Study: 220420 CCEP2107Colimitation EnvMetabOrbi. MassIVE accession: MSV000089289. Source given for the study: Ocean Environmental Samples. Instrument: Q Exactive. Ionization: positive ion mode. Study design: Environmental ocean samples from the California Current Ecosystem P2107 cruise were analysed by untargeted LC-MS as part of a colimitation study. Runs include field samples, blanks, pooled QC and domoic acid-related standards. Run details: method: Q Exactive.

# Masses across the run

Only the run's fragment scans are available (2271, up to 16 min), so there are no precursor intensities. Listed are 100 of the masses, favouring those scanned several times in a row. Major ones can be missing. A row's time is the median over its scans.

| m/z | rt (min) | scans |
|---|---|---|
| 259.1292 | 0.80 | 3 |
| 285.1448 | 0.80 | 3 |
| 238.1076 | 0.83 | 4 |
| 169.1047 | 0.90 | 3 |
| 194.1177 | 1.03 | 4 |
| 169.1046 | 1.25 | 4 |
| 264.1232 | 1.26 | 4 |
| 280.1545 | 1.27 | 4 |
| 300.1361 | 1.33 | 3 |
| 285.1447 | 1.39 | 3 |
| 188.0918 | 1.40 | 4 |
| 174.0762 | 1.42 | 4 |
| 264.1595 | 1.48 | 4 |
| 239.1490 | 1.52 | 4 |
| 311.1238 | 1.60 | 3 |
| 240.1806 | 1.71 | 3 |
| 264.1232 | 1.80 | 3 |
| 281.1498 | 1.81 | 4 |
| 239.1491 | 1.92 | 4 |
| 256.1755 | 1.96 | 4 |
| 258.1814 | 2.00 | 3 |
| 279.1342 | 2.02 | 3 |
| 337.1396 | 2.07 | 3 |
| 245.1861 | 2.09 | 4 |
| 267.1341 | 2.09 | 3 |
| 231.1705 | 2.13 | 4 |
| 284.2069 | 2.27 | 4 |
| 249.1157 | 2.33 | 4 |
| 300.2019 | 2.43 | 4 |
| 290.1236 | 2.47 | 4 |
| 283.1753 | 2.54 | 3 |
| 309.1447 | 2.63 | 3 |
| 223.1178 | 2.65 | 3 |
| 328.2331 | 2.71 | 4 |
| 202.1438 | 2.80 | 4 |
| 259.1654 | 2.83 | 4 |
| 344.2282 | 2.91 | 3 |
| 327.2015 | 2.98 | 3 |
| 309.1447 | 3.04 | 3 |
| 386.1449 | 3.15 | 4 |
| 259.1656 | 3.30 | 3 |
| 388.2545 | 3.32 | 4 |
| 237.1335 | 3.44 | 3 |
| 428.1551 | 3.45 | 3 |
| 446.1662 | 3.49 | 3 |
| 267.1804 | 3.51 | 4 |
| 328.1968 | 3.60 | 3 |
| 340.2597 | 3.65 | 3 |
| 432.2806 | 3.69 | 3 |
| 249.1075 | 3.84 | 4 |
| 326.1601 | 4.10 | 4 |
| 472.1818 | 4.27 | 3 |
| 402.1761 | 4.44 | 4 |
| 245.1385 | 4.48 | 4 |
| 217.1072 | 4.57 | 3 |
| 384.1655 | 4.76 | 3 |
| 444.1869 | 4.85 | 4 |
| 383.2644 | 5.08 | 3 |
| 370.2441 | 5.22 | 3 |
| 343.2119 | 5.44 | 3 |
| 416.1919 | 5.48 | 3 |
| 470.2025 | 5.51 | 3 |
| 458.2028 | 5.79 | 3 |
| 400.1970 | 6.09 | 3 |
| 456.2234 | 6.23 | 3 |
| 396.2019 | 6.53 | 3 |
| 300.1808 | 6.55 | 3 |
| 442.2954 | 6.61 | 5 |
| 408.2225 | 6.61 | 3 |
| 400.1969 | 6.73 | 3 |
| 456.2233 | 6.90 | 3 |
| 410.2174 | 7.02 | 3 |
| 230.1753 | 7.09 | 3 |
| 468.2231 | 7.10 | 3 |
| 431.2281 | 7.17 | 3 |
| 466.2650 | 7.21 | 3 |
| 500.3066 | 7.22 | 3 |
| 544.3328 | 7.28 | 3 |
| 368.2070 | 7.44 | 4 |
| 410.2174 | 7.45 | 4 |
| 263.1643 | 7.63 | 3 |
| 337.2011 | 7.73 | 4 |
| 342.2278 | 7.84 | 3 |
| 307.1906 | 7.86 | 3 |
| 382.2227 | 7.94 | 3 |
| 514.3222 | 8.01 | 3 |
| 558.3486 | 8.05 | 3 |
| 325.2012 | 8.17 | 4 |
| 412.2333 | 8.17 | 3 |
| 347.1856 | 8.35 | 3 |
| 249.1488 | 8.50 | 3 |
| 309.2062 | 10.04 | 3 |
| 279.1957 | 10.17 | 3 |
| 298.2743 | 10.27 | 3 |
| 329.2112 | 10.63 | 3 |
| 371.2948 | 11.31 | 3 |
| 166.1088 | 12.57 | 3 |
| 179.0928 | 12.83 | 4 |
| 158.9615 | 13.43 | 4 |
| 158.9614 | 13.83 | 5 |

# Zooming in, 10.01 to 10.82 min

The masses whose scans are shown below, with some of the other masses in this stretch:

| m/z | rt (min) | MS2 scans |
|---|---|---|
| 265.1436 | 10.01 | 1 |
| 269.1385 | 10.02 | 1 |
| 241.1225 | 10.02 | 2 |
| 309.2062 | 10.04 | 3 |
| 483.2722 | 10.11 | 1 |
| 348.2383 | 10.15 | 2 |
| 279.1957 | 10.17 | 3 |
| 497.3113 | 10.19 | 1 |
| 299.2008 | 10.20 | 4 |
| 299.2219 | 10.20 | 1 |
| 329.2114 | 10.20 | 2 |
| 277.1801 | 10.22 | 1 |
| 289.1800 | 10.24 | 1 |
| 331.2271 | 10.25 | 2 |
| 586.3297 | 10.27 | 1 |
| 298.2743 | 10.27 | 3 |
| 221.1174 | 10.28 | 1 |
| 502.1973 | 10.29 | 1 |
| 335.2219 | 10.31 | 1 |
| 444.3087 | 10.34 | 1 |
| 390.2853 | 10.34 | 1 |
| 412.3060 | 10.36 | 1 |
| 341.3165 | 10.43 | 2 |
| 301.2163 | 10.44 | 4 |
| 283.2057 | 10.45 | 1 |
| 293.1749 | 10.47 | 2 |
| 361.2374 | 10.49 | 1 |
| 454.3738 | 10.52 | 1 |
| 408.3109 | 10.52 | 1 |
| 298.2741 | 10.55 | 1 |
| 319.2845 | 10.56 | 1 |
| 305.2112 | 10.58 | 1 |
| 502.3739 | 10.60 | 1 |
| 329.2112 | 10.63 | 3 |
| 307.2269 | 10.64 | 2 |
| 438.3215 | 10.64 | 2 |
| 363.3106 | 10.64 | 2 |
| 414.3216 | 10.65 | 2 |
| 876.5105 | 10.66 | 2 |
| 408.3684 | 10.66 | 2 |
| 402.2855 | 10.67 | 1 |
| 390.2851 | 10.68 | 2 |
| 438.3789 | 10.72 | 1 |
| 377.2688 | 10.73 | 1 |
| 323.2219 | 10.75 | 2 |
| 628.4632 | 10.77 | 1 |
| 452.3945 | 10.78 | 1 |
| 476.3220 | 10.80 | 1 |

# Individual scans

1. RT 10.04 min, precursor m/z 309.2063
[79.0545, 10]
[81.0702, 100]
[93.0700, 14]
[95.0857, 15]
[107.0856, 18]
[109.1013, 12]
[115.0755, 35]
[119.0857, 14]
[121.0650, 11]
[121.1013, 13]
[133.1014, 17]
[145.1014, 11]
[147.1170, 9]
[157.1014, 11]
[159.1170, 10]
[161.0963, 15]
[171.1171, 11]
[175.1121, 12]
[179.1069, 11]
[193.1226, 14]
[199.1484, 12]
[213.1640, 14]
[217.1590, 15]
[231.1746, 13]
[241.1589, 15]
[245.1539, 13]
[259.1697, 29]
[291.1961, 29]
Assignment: The ion is C18H29O4+. Estimated probability 1.00.
Peaks:
  291.1961: C18H27O3+
  259.1697: C17H23O2+
  245.1539: C16H21O2+
  241.1589: C17H21O+
  231.1746: C16H23O+
  217.1590: C15H21O+
  213.1640: C16H21+
  199.1484: C15H19+
  193.1226: C12H17O2+
  179.1069: C11H15O2+
  175.1121: C12H15O+
  161.0963: C11H13O+
  159.1170: C12H15+
  157.1014: C12H13+
  147.1170: C11H15+
  145.1014: C11H13+
  133.1014: C10H13+
  121.1013: C9H13+
  121.0650: C8H9O+
  119.0857: C9H11+
  115.0755: C6H11O2+
  109.1013: C8H13+
  107.0856: C8H11+
  95.0857: C7H11+
  93.0700: C7H9+
  81.0702: C6H9+
  79.0545: C6H7+

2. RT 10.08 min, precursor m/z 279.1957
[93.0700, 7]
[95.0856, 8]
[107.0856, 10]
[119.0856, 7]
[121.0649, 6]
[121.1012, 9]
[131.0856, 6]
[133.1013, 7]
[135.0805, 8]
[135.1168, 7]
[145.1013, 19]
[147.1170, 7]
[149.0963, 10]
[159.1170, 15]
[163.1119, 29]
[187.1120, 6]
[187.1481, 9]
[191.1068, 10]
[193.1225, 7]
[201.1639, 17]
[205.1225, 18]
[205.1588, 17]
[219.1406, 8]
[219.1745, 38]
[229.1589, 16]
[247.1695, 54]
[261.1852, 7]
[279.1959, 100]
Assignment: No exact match. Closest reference: Methyl jasmonate, CCC=CCC1C(=O)CCC1CC(=O)OC ([M+H]+ 225.1485), shifted by +54.0470 (+C4H6). Likely C17H26O3, observed as [M+H]+. The link is tentative.
Peaks:
  279.1959: precursor
  261.1852: C17H25O2+
  247.1695: C16H23O2+
  229.1589: C16H21O+
  219.1745: C15H23O+
  205.1588: C14H21O+
  205.1225: C13H17O2+
  201.1639: C15H21+
  193.1225: C12H17O2+
  191.1068: C12H15O2+
  187.1481: C14H19+
  163.1119: C11H15O+
  159.1170: C12H15+
  149.0963: C10H13O+
  147.1170: C11H15+
  145.1013: C11H13+
  135.1168: C10H15+
  133.1013: C10H13+
  131.0856: C10H11+
  121.1012: C9H13+
  119.0856: C9H11+
  107.0856: C8H11+
  95.0856: C7H11+
  93.0700: C7H9+

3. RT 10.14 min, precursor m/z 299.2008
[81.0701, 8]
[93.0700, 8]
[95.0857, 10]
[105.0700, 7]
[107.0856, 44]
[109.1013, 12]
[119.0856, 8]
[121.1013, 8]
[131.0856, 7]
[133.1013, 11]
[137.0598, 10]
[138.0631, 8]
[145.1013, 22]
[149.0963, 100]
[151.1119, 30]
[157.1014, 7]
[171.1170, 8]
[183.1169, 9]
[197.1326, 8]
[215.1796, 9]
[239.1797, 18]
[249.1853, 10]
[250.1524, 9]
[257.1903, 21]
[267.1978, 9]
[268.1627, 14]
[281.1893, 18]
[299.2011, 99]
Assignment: The ion is C20H27O2+. Estimated probability 1.00.
Peaks:
  299.2011: precursor
  281.1893: C20H25O+
  257.1903: C18H25O+
  249.1853: C16H25O2+
  239.1797: C18H23+
  215.1796: C16H23+
  197.1326: C15H17+
  183.1169: C14H15+
  171.1170: C13H15+
  157.1014: C12H13+
  151.1119: C10H15O+
  149.0963: C10H13O+
  145.1013: C11H13+
  137.0598: C8H9O2+
  133.1013: C10H13+
  131.0856: C10H11+
  121.1013: C9H13+
  119.0856: C9H11+
  109.1013: C8H13+
  107.0856: C8H11+
  105.0700: C8H9+
  95.0857: C7H11+
  93.0700: C7H9+
  81.0701: C6H9+

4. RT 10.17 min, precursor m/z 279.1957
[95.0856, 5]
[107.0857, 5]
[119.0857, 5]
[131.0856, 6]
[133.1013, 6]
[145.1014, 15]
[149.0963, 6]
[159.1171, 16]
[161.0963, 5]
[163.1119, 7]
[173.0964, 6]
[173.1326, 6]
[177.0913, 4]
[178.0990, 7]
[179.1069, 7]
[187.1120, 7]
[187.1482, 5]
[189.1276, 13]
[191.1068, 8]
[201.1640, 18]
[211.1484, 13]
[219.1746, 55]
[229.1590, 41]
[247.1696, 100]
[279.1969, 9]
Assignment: The ion is C17H27O3+. Estimated probability 1.00.
Peaks:
  279.1969: precursor
  247.1696: C16H23O2+
  229.1590: C16H21O+
  219.1746: C15H23O+
  211.1484: C16H19+
  201.1640: C15H21+
  191.1068: C12H15O2+
  189.1276: C13H17O+
  187.1482: C14H19+
  179.1069: C11H15O2+
  177.0913: C11H13O2+
  173.1326: C13H17+
  163.1119: C11H15O+
  161.0963: C11H13O+
  159.1171: C12H15+
  149.0963: C10H13O+
  145.1014: C11H13+
  133.1013: C10H13+
  131.0856: C10H11+
  119.0857: C9H11+
  107.0857: C8H11+
  95.0856: C7H11+

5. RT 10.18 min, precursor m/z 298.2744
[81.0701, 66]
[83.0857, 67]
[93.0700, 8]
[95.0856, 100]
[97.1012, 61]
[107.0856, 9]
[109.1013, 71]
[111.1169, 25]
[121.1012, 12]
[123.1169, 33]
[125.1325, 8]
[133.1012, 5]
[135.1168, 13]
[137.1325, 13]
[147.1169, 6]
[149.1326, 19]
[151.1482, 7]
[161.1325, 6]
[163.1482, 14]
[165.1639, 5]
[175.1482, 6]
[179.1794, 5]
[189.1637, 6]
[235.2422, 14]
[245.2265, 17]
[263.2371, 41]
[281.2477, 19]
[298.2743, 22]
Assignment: The ion is C18H36NO2+. Estimated probability 1.00.
Peaks:
  298.2743: precursor
  281.2477: C18H33O2+
  263.2371: C18H31O+
  245.2265: C18H29+
  235.2422: C17H31+
  179.1794: C13H23+
  165.1639: C12H21+
  163.1482: C12H19+
  161.1325: C12H17+
  151.1482: C11H19+
  149.1326: C11H17+
  147.1169: C11H15+
  137.1325: C10H17+
  135.1168: C10H15+
  133.1012: C10H13+
  125.1325: C9H17+
  123.1169: C9H15+
  121.1012: C9H13+
  111.1169: C8H15+
  109.1013: C8H13+
  107.0856: C8H11+
  97.1012: C7H13+
  95.0856: C7H11+
  93.0700: C7H9+
  83.0857: C6H11+
  81.0701: C6H9+

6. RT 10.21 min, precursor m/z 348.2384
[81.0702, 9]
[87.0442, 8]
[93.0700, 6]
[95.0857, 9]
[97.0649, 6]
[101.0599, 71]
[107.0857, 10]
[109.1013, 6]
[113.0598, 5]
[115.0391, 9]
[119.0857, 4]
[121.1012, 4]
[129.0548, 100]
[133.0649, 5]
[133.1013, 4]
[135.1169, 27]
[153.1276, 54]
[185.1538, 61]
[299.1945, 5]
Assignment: Tentatively 6-(5-hexoxy-5-oxopentanoyl)oxyhexanoic acid, CCCCCCOC(=O)CCCC(=O)OCCCCCC(=O)O or a related isomer (C17H30O6, [M+NH4]+). Estimated probability 0.52. Class: Fatty Acyls.
Peaks:
  185.1538: C11H21O2+
  153.1276: C10H17O+
  135.1169: C10H15+
  133.1013: C10H13+
  133.0649: C9H9O+
  129.0548: C6H9O3+
  121.1012: C9H13+
  119.0857: C9H11+
  115.0391: C5H7O3+
  113.0598: C6H9O2+
  109.1013: C8H13+
  107.0857: C8H11+
  101.0599: C5H9O2+
  97.0649: C6H9O+
  95.0857: C7H11+
  93.0700: C7H9+
  87.0442: C4H7O2+
  81.0702: C6H9+

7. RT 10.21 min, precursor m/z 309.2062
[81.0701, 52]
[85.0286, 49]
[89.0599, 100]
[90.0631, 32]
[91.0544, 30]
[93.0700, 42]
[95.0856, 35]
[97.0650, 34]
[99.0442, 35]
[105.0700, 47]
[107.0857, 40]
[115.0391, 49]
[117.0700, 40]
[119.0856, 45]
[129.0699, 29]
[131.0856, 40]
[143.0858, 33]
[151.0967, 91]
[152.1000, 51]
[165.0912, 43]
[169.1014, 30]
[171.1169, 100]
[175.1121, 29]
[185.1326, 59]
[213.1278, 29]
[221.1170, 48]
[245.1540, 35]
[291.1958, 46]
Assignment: The ion is C18H29O4+. Estimated probability 0.97.
Peaks:
  291.1958: C18H27O3+
  245.1540: C16H21O2+
  221.1170: C13H17O3+
  213.1278: C15H17O+
  175.1121: C12H15O+
  169.1014: C13H13+
  165.0912: C10H13O2+
  151.0967: C6H15O4+
  143.0858: C11H11+
  131.0856: C10H11+
  129.0699: C10H9+
  119.0856: C9H11+
  117.0700: C9H9+
  115.0391: C5H7O3+
  107.0857: C8H11+
  105.0700: C8H9+
  99.0442: C5H7O2+
  97.0650: C6H9O+
  95.0856: C7H11+
  93.0700: C7H9+
  91.0544: C7H7+
  85.0286: C4H5O2+
  81.0701: C6H9+

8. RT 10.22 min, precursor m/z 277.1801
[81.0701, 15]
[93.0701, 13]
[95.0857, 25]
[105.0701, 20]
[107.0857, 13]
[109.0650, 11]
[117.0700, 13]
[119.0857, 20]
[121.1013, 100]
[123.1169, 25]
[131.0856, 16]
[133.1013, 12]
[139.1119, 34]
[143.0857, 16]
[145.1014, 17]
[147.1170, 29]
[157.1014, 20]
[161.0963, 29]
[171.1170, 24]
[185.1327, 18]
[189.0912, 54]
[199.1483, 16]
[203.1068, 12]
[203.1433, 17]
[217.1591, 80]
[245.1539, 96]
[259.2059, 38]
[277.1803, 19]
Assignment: The ion is C17H25O3+. Estimated probability 1.00.
Peaks:
  277.1803: precursor
  245.1539: C16H21O2+
  217.1591: C15H21O+
  203.1433: C14H19O+
  203.1068: C13H15O2+
  199.1483: C15H19+
  189.0912: C12H13O2+
  185.1327: C14H17+
  171.1170: C13H15+
  161.0963: C11H13O+
  157.1014: C12H13+
  147.1170: C11H15+
  145.1014: C11H13+
  143.0857: C11H11+
  139.1119: C9H15O+
  133.1013: C10H13+
  131.0856: C10H11+
  123.1169: C9H15+
  121.1013: C9H13+
  119.0857: C9H11+
  117.0700: C9H9+
  109.0650: C7H9O+
  107.0857: C8H11+
  105.0701: C8H9+
  95.0857: C7H11+
  93.0701: C7H9+
  81.0701: C6H9+

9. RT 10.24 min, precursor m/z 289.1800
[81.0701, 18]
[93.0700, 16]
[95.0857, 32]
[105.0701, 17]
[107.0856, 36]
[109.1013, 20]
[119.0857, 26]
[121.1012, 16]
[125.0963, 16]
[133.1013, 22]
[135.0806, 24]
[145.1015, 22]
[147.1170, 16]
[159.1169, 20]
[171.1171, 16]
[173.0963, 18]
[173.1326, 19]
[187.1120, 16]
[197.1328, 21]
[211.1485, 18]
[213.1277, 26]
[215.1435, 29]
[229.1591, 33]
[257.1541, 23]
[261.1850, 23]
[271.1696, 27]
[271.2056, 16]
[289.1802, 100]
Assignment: The ion is C18H25O3+. Estimated probability 1.00.
Peaks:
  289.1802: precursor
  271.1696: C18H23O2+
  261.1850: C17H25O2+
  257.1541: C17H21O2+
  229.1591: C16H21O+
  215.1435: C15H19O+
  213.1277: C15H17O+
  211.1485: C16H19+
  197.1328: C15H17+
  187.1120: C13H15O+
  173.1326: C13H17+
  173.0963: C12H13O+
  171.1171: C13H15+
  159.1169: C12H15+
  147.1170: C11H15+
  145.1015: C11H13+
  135.0806: C9H11O+
  133.1013: C10H13+
  125.0963: C8H13O+
  121.1012: C9H13+
  119.0857: C9H11+
  109.1013: C8H13+
  107.0856: C8H11+
  105.0701: C8H9+
  95.0857: C7H11+
  93.0700: C7H9+
  81.0701: C6H9+

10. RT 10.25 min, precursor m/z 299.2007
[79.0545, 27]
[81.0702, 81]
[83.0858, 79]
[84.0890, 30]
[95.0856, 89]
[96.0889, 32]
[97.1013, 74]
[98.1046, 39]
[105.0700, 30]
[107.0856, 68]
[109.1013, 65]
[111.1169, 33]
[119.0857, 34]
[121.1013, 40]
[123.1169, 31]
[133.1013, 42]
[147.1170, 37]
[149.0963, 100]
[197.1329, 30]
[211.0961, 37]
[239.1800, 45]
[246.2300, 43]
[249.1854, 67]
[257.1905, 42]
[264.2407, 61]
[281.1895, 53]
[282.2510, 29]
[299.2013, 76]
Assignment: The ion is C20H27O2+. Estimated probability 0.98.
Peaks:
  299.2013: precursor
  281.1895: C20H25O+
  257.1905: C18H25O+
  249.1854: C16H25O2+
  239.1800: C18H23+
  197.1329: C15H17+
  149.0963: C10H13O+
  147.1170: C11H15+
  133.1013: C10H13+
  123.1169: C9H15+
  121.1013: C9H13+
  119.0857: C9H11+
  111.1169: C8H15+
  109.1013: C8H13+
  107.0856: C8H11+
  105.0700: C8H9+
  97.1013: C7H13+
  95.0856: C7H11+
  83.0858: C6H11+
  81.0702: C6H9+
  79.0545: C6H7+

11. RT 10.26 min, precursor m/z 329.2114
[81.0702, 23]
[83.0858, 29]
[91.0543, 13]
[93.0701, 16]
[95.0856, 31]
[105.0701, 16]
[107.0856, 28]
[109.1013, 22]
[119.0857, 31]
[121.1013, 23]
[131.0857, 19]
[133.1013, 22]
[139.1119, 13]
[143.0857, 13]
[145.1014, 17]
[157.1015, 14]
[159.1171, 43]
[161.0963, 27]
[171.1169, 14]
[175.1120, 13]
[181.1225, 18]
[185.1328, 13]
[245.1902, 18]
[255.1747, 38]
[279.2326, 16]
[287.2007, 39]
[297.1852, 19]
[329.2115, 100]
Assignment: The ion is C21H29O3+. Estimated probability 1.00.
Peaks:
  329.2115: precursor
  297.1852: C20H25O2+
  287.2007: C19H27O2+
  255.1747: C18H23O+
  245.1902: C17H25O+
  185.1328: C14H17+
  181.1225: C11H17O2+
  175.1120: C12H15O+
  171.1169: C13H15+
  161.0963: C11H13O+
  159.1171: C12H15+
  157.1015: C12H13+
  145.1014: C11H13+
  143.0857: C11H11+
  139.1119: C9H15O+
  133.1013: C10H13+
  131.0857: C10H11+
  121.1013: C9H13+
  119.0857: C9H11+
  109.1013: C8H13+
  107.0856: C8H11+
  105.0701: C8H9+
  95.0856: C7H11+
  93.0701: C7H9+
  91.0543: C7H7+
  83.0858: C6H11+
  81.0702: C6H9+

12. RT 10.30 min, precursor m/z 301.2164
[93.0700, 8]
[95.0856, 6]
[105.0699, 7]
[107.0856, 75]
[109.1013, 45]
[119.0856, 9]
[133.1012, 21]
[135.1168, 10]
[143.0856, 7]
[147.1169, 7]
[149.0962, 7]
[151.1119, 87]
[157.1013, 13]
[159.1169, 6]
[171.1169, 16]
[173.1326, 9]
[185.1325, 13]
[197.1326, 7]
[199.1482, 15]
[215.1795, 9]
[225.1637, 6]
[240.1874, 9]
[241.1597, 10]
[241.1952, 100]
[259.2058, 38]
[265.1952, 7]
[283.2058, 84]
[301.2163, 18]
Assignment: The ion is C20H29O2+. Estimated probability 1.00.
Peaks:
  301.2163: precursor
  283.2058: C20H27O+
  265.1952: C20H25+
  259.2058: C18H27O+
  241.1952: C18H25+
  241.1597: C17H21O+
  225.1637: C17H21+
  215.1795: C16H23+
  199.1482: C15H19+
  197.1326: C15H17+
  185.1325: C14H17+
  173.1326: C13H17+
  171.1169: C13H15+
  159.1169: C12H15+
  157.1013: C12H13+
  151.1119: C10H15O+
  149.0962: C10H13O+
  147.1169: C11H15+
  143.0856: C11H11+
  135.1168: C10H15+
  133.1012: C10H13+
  119.0856: C9H11+
  109.1013: C8H13+
  107.0856: C8H11+
  105.0699: C8H9+
  95.0856: C7H11+
  93.0700: C7H9+

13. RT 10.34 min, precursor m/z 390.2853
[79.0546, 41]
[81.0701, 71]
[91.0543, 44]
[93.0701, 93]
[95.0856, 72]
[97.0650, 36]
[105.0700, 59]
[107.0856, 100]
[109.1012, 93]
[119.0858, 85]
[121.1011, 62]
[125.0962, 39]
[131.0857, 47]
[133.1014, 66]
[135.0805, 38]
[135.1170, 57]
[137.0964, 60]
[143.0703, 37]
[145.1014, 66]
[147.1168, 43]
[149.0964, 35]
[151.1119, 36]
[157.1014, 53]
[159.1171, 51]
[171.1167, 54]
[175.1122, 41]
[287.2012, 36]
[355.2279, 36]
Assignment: C20H40NO6+; most likely C20H36O6 as [M+NH4]+. No structure assigned. Estimated probability 0.82.
Peaks:
  287.2012: C19H27O2+
  175.1122: C12H15O+
  171.1167: C13H15+
  159.1171: C12H15+
  157.1014: C12H13+
  151.1119: C10H15O+
  149.0964: C10H13O+
  147.1168: C11H15+
  145.1014: C11H13+
  143.0703: C7H11O3+
  137.0964: C9H13O+
  135.1170: C10H15+
  135.0805: C9H11O+
  133.1014: C10H13+
  131.0857: C10H11+
  125.0962: C8H13O+
  121.1011: C9H13+
  119.0858: C9H11+
  109.1012: C8H13+
  107.0856: C8H11+
  105.0700: C8H9+
  97.0650: C6H9O+
  95.0856: C7H11+
  93.0701: C7H9+
  91.0543: C7H7+
  81.0701: C6H9+
  79.0546: C6H7+

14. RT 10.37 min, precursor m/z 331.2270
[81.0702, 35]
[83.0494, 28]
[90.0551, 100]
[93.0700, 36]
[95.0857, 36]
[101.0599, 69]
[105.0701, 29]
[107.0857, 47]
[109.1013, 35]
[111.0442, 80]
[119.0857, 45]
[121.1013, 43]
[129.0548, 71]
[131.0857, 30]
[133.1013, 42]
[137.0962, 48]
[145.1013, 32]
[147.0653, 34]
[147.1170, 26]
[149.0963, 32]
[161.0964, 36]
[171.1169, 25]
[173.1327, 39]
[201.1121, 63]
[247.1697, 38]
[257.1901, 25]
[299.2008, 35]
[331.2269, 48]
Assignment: The ion is C21H31O3+. Estimated probability 1.00.
Peaks:
  331.2269: precursor
  299.2008: C20H27O2+
  257.1901: C18H25O+
  247.1697: C16H23O2+
  173.1327: C13H17+
  171.1169: C13H15+
  161.0964: C11H13O+
  149.0963: C10H13O+
  147.1170: C11H15+
  145.1013: C11H13+
  137.0962: C9H13O+
  133.1013: C10H13+
  131.0857: C10H11+
  129.0548: C6H9O3+
  121.1013: C9H13+
  119.0857: C9H11+
  111.0442: C6H7O2+
  109.1013: C8H13+
  107.0857: C8H11+
  105.0701: C8H9+
  101.0599: C5H9O2+
  95.0857: C7H11+
  93.0700: C7H9+
  83.0494: C5H7O+
  81.0702: C6H9+

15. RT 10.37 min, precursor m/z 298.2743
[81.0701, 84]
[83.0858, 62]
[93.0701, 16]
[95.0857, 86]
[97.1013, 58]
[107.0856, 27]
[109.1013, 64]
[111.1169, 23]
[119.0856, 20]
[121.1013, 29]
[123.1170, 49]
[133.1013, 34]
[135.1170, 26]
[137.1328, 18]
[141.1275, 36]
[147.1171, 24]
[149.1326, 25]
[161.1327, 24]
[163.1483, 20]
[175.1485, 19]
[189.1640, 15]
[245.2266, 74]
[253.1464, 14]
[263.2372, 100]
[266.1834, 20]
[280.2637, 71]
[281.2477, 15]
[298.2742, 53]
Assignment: The ion is C18H36NO2+. Estimated probability 1.00. Class: Fatty Acyls.
Peaks:
  298.2742: precursor
  281.2477: C18H33O2+
  280.2637: C18H34NO+
  263.2372: C18H31O+
  245.2266: C18H29+
  163.1483: C12H19+
  161.1327: C12H17+
  149.1326: C11H17+
  147.1171: C11H15+
  141.1275: C9H17O+
  137.1328: C10H17+
  135.1170: C10H15+
  133.1013: C10H13+
  123.1170: C9H15+
  121.1013: C9H13+
  119.0856: C9H11+
  111.1169: C8H15+
  109.1013: C8H13+
  107.0856: C8H11+
  97.1013: C7H13+
  95.0857: C7H11+
  93.0701: C7H9+
  83.0858: C6H11+
  81.0701: C6H9+

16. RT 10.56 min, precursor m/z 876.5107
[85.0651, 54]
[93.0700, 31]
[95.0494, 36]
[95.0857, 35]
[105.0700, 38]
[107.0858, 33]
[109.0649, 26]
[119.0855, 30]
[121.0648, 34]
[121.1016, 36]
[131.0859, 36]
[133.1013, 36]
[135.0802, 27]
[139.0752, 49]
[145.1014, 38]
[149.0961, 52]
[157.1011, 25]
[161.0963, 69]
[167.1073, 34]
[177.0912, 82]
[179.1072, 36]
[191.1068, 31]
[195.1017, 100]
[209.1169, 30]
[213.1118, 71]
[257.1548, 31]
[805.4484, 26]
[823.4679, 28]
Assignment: Tentatively CC1=CC(C)CC2(C)CCC(O2)C23CCC(C)(CC(O2)C2OC(C)(CC2=O)C2OC4(CCCC(O4)C(C)C(=O)OC4CC(C5(O)OCCC(C)C5O)OC4C=C1)CCC2O)O3 or a related isomer (C47H70O14, [M+NH4]+). Estimated probability 0.51.
Peaks:
  257.1548: C17H21O2+
  213.1118: C11H17O4+
  209.1169: C12H17O3+
  195.1017: C11H15O3+
  191.1068: C12H15O2+
  179.1072: C11H15O2+
  177.0912: C11H13O2+
  167.1073: C10H15O2+
  161.0963: C11H13O+
  157.1011: C12H13+
  149.0961: C10H13O+
  145.1014: C11H13+
  139.0752: C8H11O2+
  135.0802: C9H11O+
  133.1013: C10H13+
  131.0859: C10H11+
  121.1016: C9H13+
  121.0648: C8H9O+
  119.0855: C9H11+
  109.0649: C7H9O+
  107.0858: C8H11+
  105.0700: C8H9+
  95.0857: C7H11+
  95.0494: C6H7O+
  93.0700: C7H9+
  85.0651: C5H9O+

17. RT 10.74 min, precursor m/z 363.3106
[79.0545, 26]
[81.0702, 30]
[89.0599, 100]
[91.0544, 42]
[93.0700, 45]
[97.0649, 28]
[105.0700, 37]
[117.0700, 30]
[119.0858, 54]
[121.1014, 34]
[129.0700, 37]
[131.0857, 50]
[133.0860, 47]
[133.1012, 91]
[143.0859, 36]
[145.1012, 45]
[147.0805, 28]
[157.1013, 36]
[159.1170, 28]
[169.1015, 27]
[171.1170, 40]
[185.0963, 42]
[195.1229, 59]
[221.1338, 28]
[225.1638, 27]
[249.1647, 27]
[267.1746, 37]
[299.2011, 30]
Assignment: Tentatively 3,6,9,12-Tetraoxatetracosan-1-ol, CCCCCCCCCCCCOCCOCCOCCOCCO or a related isomer (C20H42O5, [M+H]+). A better scan would help confirm this. Estimated probability 0.51.
Peaks:
  195.1229: C8H19O5+
  159.1170: C12H15+
  145.1012: C11H13+
  133.1012: C10H13+
  131.0857: C10H11+
  121.1014: C9H13+
  119.0858: C9H11+
  117.0700: C9H9+
  105.0700: C8H9+
  97.0649: C6H9O+
  93.0700: C7H9+
  91.0544: C7H7+
  81.0702: C6H9+
  79.0545: C6H7+

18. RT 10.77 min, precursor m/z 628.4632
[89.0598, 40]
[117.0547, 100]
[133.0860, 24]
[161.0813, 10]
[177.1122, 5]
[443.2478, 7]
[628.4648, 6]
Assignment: Tentatively CCCCCCCCCCCCOCCOCCOCCOCCOCCOCCOCCOCCOCC(=O)OC or a related isomer (C31H62O11, [M+NH4]+). Estimated probability 0.65.
Peaks:
  628.4648: precursor
  177.1122: C8H17O4+
  161.0813: C7H13O4+
  133.0860: C6H13O3+
  117.0547: C5H9O3+
  89.0598: C4H9O2+

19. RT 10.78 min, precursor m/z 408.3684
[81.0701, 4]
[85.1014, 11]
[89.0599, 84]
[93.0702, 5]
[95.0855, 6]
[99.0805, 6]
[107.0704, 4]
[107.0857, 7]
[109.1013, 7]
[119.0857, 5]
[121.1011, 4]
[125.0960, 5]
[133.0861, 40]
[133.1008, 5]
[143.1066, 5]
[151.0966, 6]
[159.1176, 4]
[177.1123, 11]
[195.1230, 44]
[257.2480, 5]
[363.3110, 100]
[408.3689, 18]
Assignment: Tentatively 2-[2-[2-(2-tetradecoxyethoxy)ethoxy]ethoxy]ethanol, CCCCCCCCCCCCCCOCCOCCOCCOCCO or a related isomer (C22H46O5, [M+NH4]+). Estimated probability 0.50.
Structure candidates for C22H46O5 [M+NH4]+, most likely first:
  2-[2-[2-(2-tetradecoxyethoxy)ethoxy]ethoxy]ethanol, CCCCCCCCCCCCCCOCCOCCOCCOCCO, p=0.33
  none of these, p=0.67
Peaks:
  408.3689: precursor
  363.3110: C20H43O5+
  195.1230: C8H19O5+
  159.1176: C12H15+
  151.0966: C6H15O4+
  143.1066: C8H15O2+
  133.1008: C10H13+
  125.0960: C8H13O+
  121.1011: C9H13+
  119.0857: C9H11+
  109.1013: C8H13+
  107.0857: C8H11+
  107.0704: C4H11O3+
  99.0805: C6H11O+
  95.0855: C7H11+
  93.0702: C7H9+
  85.1014: C6H13+
  81.0701: C6H9+

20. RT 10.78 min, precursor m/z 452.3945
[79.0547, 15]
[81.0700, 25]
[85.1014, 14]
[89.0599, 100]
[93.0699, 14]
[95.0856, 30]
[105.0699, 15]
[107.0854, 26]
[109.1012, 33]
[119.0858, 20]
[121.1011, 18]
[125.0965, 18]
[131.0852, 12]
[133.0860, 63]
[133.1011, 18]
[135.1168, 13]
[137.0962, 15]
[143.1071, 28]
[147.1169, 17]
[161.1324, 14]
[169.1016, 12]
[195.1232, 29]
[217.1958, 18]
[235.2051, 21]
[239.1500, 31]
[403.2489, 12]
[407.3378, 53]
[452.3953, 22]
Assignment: Tentatively CCCCCCCCCCCCCCOCCOCCOCCOCCOCCO or a related isomer (C24H50O6, [M+NH4]+). Estimated probability 0.50. Class: Organooxygen compounds.
Structure candidates for C24H50O6 [M+NH4]+, most likely first:
  CCCCCCCCCCCCCCOCCOCCOCCOCCOCCO, p=0.26
  none of these, p=0.74
Peaks:
  452.3953: precursor
  407.3378: C22H47O6+
  239.1500: C10H23O6+
  235.2051: C16H27O+
  217.1958: C16H25+
  195.1232: C8H19O5+
  161.1324: C12H17+
  147.1169: C11H15+
  143.1071: C8H15O2+
  137.0962: C9H13O+
  135.1168: C10H15+
  133.1011: C10H13+
  131.0852: C10H11+
  125.0965: C8H13O+
  121.1011: C9H13+
  119.0858: C9H11+
  109.1012: C8H13+
  107.0854: C8H11+
  105.0699: C8H9+
  95.0856: C7H11+
  93.0699: C7H9+
  85.1014: C6H13+
  81.0700: C6H9+
  79.0547: C6H7+

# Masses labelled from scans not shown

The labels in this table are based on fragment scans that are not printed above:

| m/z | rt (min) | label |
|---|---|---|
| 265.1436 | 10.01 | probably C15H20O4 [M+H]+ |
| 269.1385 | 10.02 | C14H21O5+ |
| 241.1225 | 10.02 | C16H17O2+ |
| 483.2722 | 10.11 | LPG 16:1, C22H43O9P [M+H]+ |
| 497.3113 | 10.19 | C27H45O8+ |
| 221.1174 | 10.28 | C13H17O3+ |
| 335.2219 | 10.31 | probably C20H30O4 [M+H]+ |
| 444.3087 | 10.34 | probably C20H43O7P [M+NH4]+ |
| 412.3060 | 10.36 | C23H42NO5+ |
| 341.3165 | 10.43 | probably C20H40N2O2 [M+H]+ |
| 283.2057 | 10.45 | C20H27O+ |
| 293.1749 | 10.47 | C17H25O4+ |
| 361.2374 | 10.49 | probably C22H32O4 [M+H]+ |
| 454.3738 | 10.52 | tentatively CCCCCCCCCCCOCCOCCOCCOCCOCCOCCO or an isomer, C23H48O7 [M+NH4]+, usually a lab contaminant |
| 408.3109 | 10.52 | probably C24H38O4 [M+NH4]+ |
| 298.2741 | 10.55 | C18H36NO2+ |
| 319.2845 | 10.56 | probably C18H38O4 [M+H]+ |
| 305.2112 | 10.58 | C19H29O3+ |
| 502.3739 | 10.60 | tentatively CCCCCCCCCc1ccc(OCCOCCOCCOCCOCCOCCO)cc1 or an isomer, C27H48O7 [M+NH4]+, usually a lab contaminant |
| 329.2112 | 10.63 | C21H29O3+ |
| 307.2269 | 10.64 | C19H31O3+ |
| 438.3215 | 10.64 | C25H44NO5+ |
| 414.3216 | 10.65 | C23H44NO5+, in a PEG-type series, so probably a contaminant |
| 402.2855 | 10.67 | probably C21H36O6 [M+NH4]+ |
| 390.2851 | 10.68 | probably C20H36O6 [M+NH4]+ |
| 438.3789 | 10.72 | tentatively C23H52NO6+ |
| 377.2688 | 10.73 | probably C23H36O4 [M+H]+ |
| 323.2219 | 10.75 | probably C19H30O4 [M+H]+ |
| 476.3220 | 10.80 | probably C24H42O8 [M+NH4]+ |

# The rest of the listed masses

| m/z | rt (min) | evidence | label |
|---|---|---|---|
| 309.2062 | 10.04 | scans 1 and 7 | C18H29O4+ |
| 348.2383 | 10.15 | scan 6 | tentatively 6-(5-hexoxy-5-oxopentanoyl)oxyhexanoic acid or an isomer, C17H30O6 [M+NH4]+, usually a lab contaminant |
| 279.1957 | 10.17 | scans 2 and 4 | probably C17H26O3 [M+H]+ |
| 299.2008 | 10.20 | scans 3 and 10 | C20H27O2+ |
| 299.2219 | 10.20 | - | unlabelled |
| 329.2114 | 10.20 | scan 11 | C21H29O3+ |
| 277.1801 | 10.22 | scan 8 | C17H25O3+ |
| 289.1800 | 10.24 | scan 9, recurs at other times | C18H25O3+ (perhaps background, or a peak's tail) |
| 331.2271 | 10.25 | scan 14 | C21H31O3+ |
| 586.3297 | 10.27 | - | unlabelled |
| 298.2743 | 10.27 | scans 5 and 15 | C18H36NO2+ |
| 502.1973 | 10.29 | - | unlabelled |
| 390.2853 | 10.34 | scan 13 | probably C20H36O6 [M+NH4]+ |
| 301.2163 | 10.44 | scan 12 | C20H29O2+ |
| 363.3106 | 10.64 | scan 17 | tentatively 3,6,9,12-Tetraoxatetracosan-1-ol or an isomer, C20H42O5 [M+H]+, usually a lab contaminant |
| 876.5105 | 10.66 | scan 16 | tentatively CC1=CC(C)CC2(C)CCC(O2)C23CCC(C)(CC(O2)C2OC(C)(CC2=O)C2OC4(CCCC(O4)C(C)C(=O)OC4CC(C5(O)OCCC(C)C5O)OC4C=C1)CCC2O)O3 or an isomer, C47H70O14 [M+NH4]+ |
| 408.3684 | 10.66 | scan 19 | tentatively 2-[2-[2-(2-tetradecoxyethoxy)ethoxy]ethoxy]ethanol or an isomer, C22H46O5 [M+NH4]+, usually a lab contaminant |
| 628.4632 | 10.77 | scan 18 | tentatively CCCCCCCCCCCCOCCOCCOCCOCCOCCOCCOCCOCCOCC(=O)OC or an isomer, C31H62O11 [M+NH4]+, usually a lab contaminant |
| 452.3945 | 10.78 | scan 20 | tentatively CCCCCCCCCCCCCCOCCOCCOCCOCCOCCO or an isomer, C24H50O6 [M+NH4]+, usually a lab contaminant |